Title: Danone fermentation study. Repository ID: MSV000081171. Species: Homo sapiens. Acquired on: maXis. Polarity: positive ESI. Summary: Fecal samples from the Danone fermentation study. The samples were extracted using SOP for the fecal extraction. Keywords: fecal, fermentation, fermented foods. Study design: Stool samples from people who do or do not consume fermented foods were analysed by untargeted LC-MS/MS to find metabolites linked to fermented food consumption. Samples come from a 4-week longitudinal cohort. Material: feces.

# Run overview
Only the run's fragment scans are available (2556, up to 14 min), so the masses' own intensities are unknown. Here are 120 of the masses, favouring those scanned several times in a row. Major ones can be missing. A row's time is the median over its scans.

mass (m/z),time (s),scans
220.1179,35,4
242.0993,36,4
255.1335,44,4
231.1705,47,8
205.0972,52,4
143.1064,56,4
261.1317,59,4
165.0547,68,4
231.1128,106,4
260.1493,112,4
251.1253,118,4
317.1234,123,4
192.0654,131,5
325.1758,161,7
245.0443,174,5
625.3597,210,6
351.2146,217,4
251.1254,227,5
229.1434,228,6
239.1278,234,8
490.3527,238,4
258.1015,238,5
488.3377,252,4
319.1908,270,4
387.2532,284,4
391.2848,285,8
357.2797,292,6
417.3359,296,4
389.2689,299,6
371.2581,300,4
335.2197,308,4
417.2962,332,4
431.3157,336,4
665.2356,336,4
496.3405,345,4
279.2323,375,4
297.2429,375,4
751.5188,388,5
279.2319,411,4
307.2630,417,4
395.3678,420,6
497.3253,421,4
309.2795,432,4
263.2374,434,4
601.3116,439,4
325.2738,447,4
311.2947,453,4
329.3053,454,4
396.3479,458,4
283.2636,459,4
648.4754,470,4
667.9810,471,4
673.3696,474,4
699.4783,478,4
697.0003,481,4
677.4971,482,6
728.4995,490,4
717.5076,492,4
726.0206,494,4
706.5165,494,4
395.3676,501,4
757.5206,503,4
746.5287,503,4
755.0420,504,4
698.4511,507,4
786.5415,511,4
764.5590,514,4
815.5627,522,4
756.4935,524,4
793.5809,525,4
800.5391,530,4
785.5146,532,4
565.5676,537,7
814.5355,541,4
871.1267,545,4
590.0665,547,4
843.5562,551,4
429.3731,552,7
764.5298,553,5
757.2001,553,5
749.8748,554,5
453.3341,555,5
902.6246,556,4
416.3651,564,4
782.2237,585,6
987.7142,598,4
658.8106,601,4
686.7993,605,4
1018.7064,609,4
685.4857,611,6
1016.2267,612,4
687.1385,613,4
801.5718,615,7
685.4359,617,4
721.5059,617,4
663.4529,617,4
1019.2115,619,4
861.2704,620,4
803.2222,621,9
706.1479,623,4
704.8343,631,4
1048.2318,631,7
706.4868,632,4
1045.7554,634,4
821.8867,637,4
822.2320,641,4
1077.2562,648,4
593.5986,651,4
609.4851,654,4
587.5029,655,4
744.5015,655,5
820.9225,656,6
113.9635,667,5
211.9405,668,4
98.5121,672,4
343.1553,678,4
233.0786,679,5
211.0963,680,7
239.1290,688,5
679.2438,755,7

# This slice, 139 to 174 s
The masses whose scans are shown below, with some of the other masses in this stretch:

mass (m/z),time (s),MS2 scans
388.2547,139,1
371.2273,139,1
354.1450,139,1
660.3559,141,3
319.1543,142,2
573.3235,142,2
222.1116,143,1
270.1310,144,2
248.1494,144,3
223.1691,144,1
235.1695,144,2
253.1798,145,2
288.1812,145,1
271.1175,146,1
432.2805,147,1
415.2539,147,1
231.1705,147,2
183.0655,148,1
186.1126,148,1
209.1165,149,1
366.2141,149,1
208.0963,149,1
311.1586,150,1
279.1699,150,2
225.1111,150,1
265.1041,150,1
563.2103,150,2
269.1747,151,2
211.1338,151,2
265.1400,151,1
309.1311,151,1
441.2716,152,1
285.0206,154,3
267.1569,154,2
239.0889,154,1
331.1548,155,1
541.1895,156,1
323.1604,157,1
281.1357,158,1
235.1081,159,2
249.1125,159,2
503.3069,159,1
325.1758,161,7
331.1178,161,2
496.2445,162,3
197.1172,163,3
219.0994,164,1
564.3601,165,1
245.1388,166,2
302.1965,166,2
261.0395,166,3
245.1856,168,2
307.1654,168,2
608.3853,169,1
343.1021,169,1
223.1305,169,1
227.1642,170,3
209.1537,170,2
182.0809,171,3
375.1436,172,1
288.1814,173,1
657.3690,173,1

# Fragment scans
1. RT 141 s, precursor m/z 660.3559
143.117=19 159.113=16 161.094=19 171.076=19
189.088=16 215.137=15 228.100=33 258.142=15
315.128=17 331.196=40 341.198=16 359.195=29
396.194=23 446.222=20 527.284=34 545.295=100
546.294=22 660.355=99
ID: Fragments with one fitting formula: 171.076 C7H11N2O3+, 159.113 C7H15N2O2+. No confident formula. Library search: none.

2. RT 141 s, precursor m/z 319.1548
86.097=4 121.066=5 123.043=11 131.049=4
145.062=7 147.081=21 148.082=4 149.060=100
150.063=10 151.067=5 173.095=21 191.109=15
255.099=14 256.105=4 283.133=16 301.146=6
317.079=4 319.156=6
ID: Mass differences fit 2 H2O to 283.133. Tentative composition C18H23O5+. A better scan would help confirm this.

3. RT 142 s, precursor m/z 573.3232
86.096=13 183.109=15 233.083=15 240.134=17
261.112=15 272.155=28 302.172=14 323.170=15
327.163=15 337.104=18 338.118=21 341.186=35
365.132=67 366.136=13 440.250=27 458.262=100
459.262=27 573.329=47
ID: Fragments with one fitting formula: 86.096 C5H12N+. No confident formula. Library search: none.

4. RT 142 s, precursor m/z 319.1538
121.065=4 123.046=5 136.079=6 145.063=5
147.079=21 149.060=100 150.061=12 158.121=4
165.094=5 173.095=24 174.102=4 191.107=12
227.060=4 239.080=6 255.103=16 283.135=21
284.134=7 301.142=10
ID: Tentative composition C18H23O5+. A better scan would help confirm this.

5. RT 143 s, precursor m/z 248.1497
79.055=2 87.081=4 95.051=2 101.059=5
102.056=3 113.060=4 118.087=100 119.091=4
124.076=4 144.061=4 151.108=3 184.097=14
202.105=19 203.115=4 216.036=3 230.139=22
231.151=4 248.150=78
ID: Mass differences fit H2O to 230.139. Ion C11H22NO5+, likely [M+H]+ of C11H21NO5; structure open. A better scan would help confirm this.

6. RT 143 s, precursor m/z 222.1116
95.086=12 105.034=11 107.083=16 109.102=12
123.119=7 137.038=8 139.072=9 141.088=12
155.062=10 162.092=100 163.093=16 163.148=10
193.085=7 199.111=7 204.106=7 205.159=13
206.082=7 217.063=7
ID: Tentative composition C12H16NO3+.

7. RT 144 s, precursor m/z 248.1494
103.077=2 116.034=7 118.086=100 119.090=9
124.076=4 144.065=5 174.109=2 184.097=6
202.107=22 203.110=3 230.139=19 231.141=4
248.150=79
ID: Mass differences fit H2O to 230.139, C2H6O to 202.107. Assigned ions: 202.107 C9H16NO4+, 118.086 C5H12NO2+. Likely CCOC(=O)CCNC(=O)C(O)C(C)(C)CO (C11H21NO5, [M+H]+).
Candidates for C11H21NO5 [M+H]+, with the chance of each: CCOC(=O)CCNC(=O)C(O)C(C)(C)CO: 73% | not listed: 27%

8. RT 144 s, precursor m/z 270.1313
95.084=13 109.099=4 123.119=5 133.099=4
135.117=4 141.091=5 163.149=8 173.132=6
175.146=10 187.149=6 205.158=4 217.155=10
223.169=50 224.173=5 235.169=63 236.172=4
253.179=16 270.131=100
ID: Comes out with scan 7, and the two masses fit one molecule, C11H21NO5, as [M+H]+ there and [M+Na]+ here. So this ion is probably C11H21NNaO5+.

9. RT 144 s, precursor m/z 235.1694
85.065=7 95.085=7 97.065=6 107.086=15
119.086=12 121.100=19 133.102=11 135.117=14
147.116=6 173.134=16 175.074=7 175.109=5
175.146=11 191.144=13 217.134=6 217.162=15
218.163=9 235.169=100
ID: Ion formula C15H23O2+; adduct and structure open.

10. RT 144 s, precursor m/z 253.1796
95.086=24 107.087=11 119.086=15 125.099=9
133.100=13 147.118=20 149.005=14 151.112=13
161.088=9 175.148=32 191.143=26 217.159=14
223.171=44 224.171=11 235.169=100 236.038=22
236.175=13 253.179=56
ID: Peaks explained: 235.169 C15H23O2+, 191.143 C13H19O+, 175.148 C13H19+, 95.086 C7H11+. Ion formula C15H25O3+; adduct and structure open.

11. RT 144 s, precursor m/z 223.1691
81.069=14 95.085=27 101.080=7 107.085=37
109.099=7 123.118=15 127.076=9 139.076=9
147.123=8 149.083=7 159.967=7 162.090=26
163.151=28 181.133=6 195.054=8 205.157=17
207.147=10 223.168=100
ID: Mass differences fit H2O to 205.157. Ion formula C14H23O2+; adduct and structure open.

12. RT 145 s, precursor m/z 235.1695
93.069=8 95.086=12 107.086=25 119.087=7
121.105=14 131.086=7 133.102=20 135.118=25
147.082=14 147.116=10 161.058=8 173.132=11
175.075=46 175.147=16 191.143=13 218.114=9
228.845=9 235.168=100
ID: Ion formula C15H23O2+; adduct and structure open.

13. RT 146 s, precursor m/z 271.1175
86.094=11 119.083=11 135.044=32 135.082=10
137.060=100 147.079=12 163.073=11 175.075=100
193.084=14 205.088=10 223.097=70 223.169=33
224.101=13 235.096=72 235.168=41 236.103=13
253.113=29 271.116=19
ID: Mass differences fit 2 H2O to 235.096. Fragments with one fitting formula: 137.060 C8H9O2+. No confident formula. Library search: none.

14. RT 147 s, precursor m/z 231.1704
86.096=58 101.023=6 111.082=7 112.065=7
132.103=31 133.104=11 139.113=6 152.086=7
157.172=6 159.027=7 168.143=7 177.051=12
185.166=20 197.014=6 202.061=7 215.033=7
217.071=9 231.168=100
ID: Fragments with one fitting formula: 101.023 C4H5O3+, 86.096 C5H12N+. Possible markers: 86.096 (leucine or isoleucine immonium). No confident formula. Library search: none.

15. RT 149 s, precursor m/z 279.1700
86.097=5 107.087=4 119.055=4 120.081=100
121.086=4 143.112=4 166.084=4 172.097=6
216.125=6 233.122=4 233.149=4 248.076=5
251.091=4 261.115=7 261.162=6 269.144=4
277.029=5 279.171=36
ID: Ion C15H23N2O3+, likely [M+H]+ of C15H22N2O3; structure open. Class: Carboxylic acids and derivatives.

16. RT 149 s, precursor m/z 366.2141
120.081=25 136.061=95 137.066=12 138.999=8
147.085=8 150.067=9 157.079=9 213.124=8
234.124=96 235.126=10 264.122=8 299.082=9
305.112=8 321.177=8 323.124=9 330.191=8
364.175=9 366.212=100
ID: Fragments with one fitting formula: 120.081 C8H10N+. Possible markers: 120.081 (phenylalanine immonium). No confident formula. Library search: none.

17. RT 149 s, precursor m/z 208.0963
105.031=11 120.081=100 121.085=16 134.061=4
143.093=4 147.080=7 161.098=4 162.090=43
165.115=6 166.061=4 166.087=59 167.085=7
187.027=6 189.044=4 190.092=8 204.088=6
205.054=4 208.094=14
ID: Ion C11H14NO3+, likely [M+H]+ of C11H13NO3; structure open.
Candidates for C11H13NO3 [M+H]+, with the chance of each: N-acetylphenylalanine, CC(=O)NC(Cc1ccccc1)C(=O)O: 36% | not listed: 64%

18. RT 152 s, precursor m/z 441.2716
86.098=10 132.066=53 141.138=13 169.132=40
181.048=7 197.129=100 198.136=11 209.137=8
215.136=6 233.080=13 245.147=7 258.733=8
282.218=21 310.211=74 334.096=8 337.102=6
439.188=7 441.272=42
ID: Fragments: 282.218 C15H28N3O2+, 233.080 C13H13O4+, 197.129 C10H17N2O2+, 132.066 C5H10NO3+. Tentative composition C21H37N4O6+.
Candidates for C21H36N4O6 [M+H]+, with the chance of each: CC(C)CC(NC(=O)C(NC(=O)C1CCCN1)C(C)C)C(=O)N1CC(O)CC1C(=O)O (in silico): 11% | CCC(C)C(NC(=O)C1CCCN1C(=O)C(N)C(C)C)C(=O)N1CC(O)CC1C(=O)O (in silico): 3% | not listed: 86%

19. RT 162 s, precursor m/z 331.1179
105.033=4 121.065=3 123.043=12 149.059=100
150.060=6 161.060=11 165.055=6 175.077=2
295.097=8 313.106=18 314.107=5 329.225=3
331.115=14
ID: Ion C18H19O6+, likely [M+H]+ of C18H18O6; structure open. Class: Furanoid lignans.
Candidates for C18H18O6 [M+H]+, with the chance of each: 3,4-bis[(3,4-dihydroxyphenyl)methyl]oxolan-2-one, O=C1OCC(Cc2ccc(O)c(O)c2)C1Cc1ccc(O)c(O)c1: 13% | O=C1OCC(Cc2cc(O)cc(O)c2)C1Cc1cc(O)cc(O)c1 (in silico): 6% | not listed: 81%

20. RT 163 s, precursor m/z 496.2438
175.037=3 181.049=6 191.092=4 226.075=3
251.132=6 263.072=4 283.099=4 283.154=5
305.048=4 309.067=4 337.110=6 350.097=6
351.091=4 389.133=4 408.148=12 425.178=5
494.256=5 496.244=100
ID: Ion formula C27H34N3O6+; adduct and structure open. A better scan would help confirm this.

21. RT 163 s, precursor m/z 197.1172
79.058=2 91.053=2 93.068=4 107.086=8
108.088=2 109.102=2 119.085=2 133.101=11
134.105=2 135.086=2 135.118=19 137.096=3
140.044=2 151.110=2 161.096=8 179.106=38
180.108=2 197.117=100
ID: Mass differences fit H2O to 179.106, 2 H2O to 161.096, CH2O2 + H2O to 133.101. [M+H]+ of C11H16O3; best candidate, uncertain: Loliolide, CC1(C)CC(O)CC2(C)OC(=O)C=C12. A better scan would help confirm this.
Candidates for C11H16O3 [M+H]+, with the chance of each: Loliolide, CC1(C)CC(O)CC2(C)OC(=O)C=C12: 52% | CC1(C)CCC(O)C2(C)OC(=O)C=C12 (in silico): 3% | not listed: 45%

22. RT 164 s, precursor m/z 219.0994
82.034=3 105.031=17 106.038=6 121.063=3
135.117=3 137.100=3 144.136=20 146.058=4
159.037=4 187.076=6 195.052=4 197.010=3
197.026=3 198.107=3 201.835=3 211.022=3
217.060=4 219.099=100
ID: Comes out with scan 21, and together they fit one molecule, C11H16O3, as [M+H]+ there and [M+Na]+ here. That would make the ion C11H16NaO3+.

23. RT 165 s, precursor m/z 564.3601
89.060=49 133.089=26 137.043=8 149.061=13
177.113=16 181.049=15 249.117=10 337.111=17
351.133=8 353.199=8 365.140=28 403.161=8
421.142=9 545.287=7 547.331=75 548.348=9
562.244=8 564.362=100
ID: Mass differences fit NH3 to 547.331. Fragments with one fitting formula: 89.060 C4H9O2+. Possible markers: 89.060 (polyethylene glycol unit). No confident formula. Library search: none.

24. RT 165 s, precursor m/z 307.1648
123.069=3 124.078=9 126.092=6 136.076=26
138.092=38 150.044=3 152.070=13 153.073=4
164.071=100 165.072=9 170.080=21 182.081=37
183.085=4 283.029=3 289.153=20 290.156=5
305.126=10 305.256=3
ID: Mass differences fit H2O to 289.153. Fragments with one fitting formula: 136.076 C8H10NO+, 126.092 C7H12NO+. Possible markers: 136.076 (tyrosine immonium). No confident formula. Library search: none.

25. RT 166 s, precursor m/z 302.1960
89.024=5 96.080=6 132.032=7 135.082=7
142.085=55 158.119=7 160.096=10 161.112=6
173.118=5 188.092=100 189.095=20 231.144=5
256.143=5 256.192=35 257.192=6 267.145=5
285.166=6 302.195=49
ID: Tentative composition C15H28NO5+. A better scan would help confirm this.

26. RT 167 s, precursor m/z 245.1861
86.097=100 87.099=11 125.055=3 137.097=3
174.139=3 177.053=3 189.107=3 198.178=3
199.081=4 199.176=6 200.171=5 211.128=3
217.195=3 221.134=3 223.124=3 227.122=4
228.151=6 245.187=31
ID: Ion C12H25N2O3+, likely [M+H]+ of C12H24N2O3; structure open. Class: Carboxylic acids and derivatives.
Candidates for C12H24N2O3 [M+H]+, with the chance of each: Leucylleucine, CC(C)CC(N)C(=O)NC(CC(C)C)C(=O)O: 12% | H-Leu-Ile-OH, CCC(C)C(NC(=O)C(N)CC(C)C)C(=O)O: 8% | H-Ile-Leu-OH, CCC(C)C(N)C(=O)NC(CC(C)C)C(=O)O: 5% | Isoleucylisoleucine, CCC(C)C(N)C(=O)NC(C(=O)O)C(C)CC: 4% | not listed: 71%

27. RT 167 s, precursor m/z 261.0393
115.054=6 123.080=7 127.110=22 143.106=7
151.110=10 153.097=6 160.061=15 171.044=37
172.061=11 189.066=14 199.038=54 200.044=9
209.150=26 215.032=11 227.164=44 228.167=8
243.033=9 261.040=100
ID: Fragment formulas: 171.044 C11H7O2+, 115.054 C9H7+. Tentative composition C13H9O6+.

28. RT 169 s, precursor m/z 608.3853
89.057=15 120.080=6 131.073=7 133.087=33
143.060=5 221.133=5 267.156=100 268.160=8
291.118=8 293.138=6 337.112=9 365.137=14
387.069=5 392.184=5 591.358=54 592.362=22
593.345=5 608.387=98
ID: Mass differences fit NH3 to 591.358. Ion formula C26H58NO14+; adduct and structure open. A better scan would help confirm this.

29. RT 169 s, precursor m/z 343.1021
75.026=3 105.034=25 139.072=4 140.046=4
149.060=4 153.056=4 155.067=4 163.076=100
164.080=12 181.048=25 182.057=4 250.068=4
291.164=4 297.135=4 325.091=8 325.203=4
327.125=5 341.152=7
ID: Ion C15H19O9+, likely [M+H-H2O]+ of C15H20O10; structure open. A better scan would help confirm this.
Candidates for C15H20O10 [M+H-H2O]+, with the chance of each: COc1cc(C(=O)OCC2OC(O)C(O)C(O)C2O)cc(OC)c1O: 42% | Benzoic acid + 1O, 2MeO, O-Hex, COc1cc(C(=O)OC2OC(CO)C(O)C(O)C2O)cc(OC)c1O: 8% | COc1cc(C(=O)OC2C(O)OC(CO)C(O)C2O)cc(OC)c1O: 4% | COc1cc(C(=O)OCC(O)C(O)C(O)C(O)C=O)cc(OC)c1O (in silico): 3% | not listed: 43%

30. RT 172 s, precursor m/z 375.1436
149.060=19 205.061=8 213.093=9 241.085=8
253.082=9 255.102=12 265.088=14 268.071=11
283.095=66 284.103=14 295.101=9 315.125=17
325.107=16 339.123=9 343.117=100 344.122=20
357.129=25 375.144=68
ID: Ion formula C20H23O7+; adduct and structure open.
Candidates for C20H22O7 [M+H]+, with the chance of each: CCc1c(C)cc2c(c1O)C(=O)C1=C(C2=O)C(C)(C)OC1(OC)C(=O)OC: 21% | COc1cc2c(c(OC)c1O)C1Cc3cc(OC)c(O)c(OC)c3C(C2)O1: 19% | not listed: 60%

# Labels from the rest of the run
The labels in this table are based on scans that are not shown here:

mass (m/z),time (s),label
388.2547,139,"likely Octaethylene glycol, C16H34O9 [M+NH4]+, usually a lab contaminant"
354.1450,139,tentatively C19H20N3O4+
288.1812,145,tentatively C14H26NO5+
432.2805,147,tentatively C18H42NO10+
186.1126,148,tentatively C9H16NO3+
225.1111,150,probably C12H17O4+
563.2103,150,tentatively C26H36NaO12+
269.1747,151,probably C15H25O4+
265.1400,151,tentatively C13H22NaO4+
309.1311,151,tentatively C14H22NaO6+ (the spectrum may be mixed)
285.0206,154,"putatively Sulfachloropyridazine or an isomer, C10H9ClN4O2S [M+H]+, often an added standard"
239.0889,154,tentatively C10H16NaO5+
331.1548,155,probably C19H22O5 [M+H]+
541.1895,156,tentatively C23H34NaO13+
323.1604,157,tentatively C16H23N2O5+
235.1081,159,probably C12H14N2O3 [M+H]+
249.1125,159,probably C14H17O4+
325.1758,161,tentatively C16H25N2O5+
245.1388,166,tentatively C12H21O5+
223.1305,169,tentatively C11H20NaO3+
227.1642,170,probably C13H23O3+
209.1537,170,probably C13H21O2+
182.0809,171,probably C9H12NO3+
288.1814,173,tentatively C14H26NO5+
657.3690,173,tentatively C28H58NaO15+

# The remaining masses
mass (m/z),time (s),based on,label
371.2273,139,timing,"probably [M+H]+ of the molecule that gives 388.2547 (likely Octaethylene glycol), usually a lab contaminant"
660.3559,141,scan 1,unassigned
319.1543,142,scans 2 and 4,tentatively C18H23O5+
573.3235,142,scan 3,unassigned
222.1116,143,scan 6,tentatively C12H16NO3+
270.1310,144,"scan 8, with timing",probably [M+Na]+ of the molecule that gives 248.1494 (likely CCOC(=O)CCNC(=O)C(O)C(C)(C)CO)
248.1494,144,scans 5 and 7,"likely CCOC(=O)CCNC(=O)C(O)C(C)(C)CO, C11H21NO5 [M+H]+"
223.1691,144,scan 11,probably C14H23O2+
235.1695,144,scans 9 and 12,probably C15H23O2+
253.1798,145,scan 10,C15H25O3+
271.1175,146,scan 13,unassigned
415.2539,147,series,"likely an ethoxylated polymer, one of a series 44.026 Da apart in neutral mass"
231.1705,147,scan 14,unassigned
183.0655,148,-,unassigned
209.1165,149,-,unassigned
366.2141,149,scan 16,unassigned
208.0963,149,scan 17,probably C11H13NO3 [M+H]+
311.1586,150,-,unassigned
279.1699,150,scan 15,probably C15H22N2O3 [M+H]+
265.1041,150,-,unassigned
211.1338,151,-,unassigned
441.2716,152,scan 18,tentatively C21H37N4O6+
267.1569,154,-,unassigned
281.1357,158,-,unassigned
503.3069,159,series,"likely an ethoxylated polymer, one of a series 44.026 Da apart in neutral mass"
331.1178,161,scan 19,probably C18H18O6 [M+H]+
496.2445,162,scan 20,probably C27H34N3O6+
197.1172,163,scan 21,"tentatively Loliolide, C11H16O3 [M+H]+"
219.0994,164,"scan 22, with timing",probably [M+Na]+ of the molecule that gives 197.1172 (tentatively Loliolide)
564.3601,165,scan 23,unassigned
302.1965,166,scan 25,tentatively C15H28NO5+
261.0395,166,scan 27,tentatively C13H9O6+
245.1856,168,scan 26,probably C12H24N2O3 [M+H]+
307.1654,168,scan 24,unassigned
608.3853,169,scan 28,probably C26H58NO14+
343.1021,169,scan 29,probably C15H20O10 [M+H-H2O]+
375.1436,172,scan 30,C20H23O7+

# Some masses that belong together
- At 139 s, 2 masses probably come from one molecule, likely Octaethylene glycol (C16H34O9), usually a lab contaminant: 388.2547 [M+NH4]+ and 371.2273 [M+H]+.
- At 144 s, 2 masses probably come from one molecule, likely CCOC(=O)CCNC(=O)C(O)C(C)(C)CO (C11H21NO5): 248.1494 [M+H]+ and 270.1310 [M+Na]+.
- At 163 s, 2 masses probably come from one molecule, tentatively Loliolide (C11H16O3): 197.1172 [M+H]+ and 219.0994 [M+Na]+.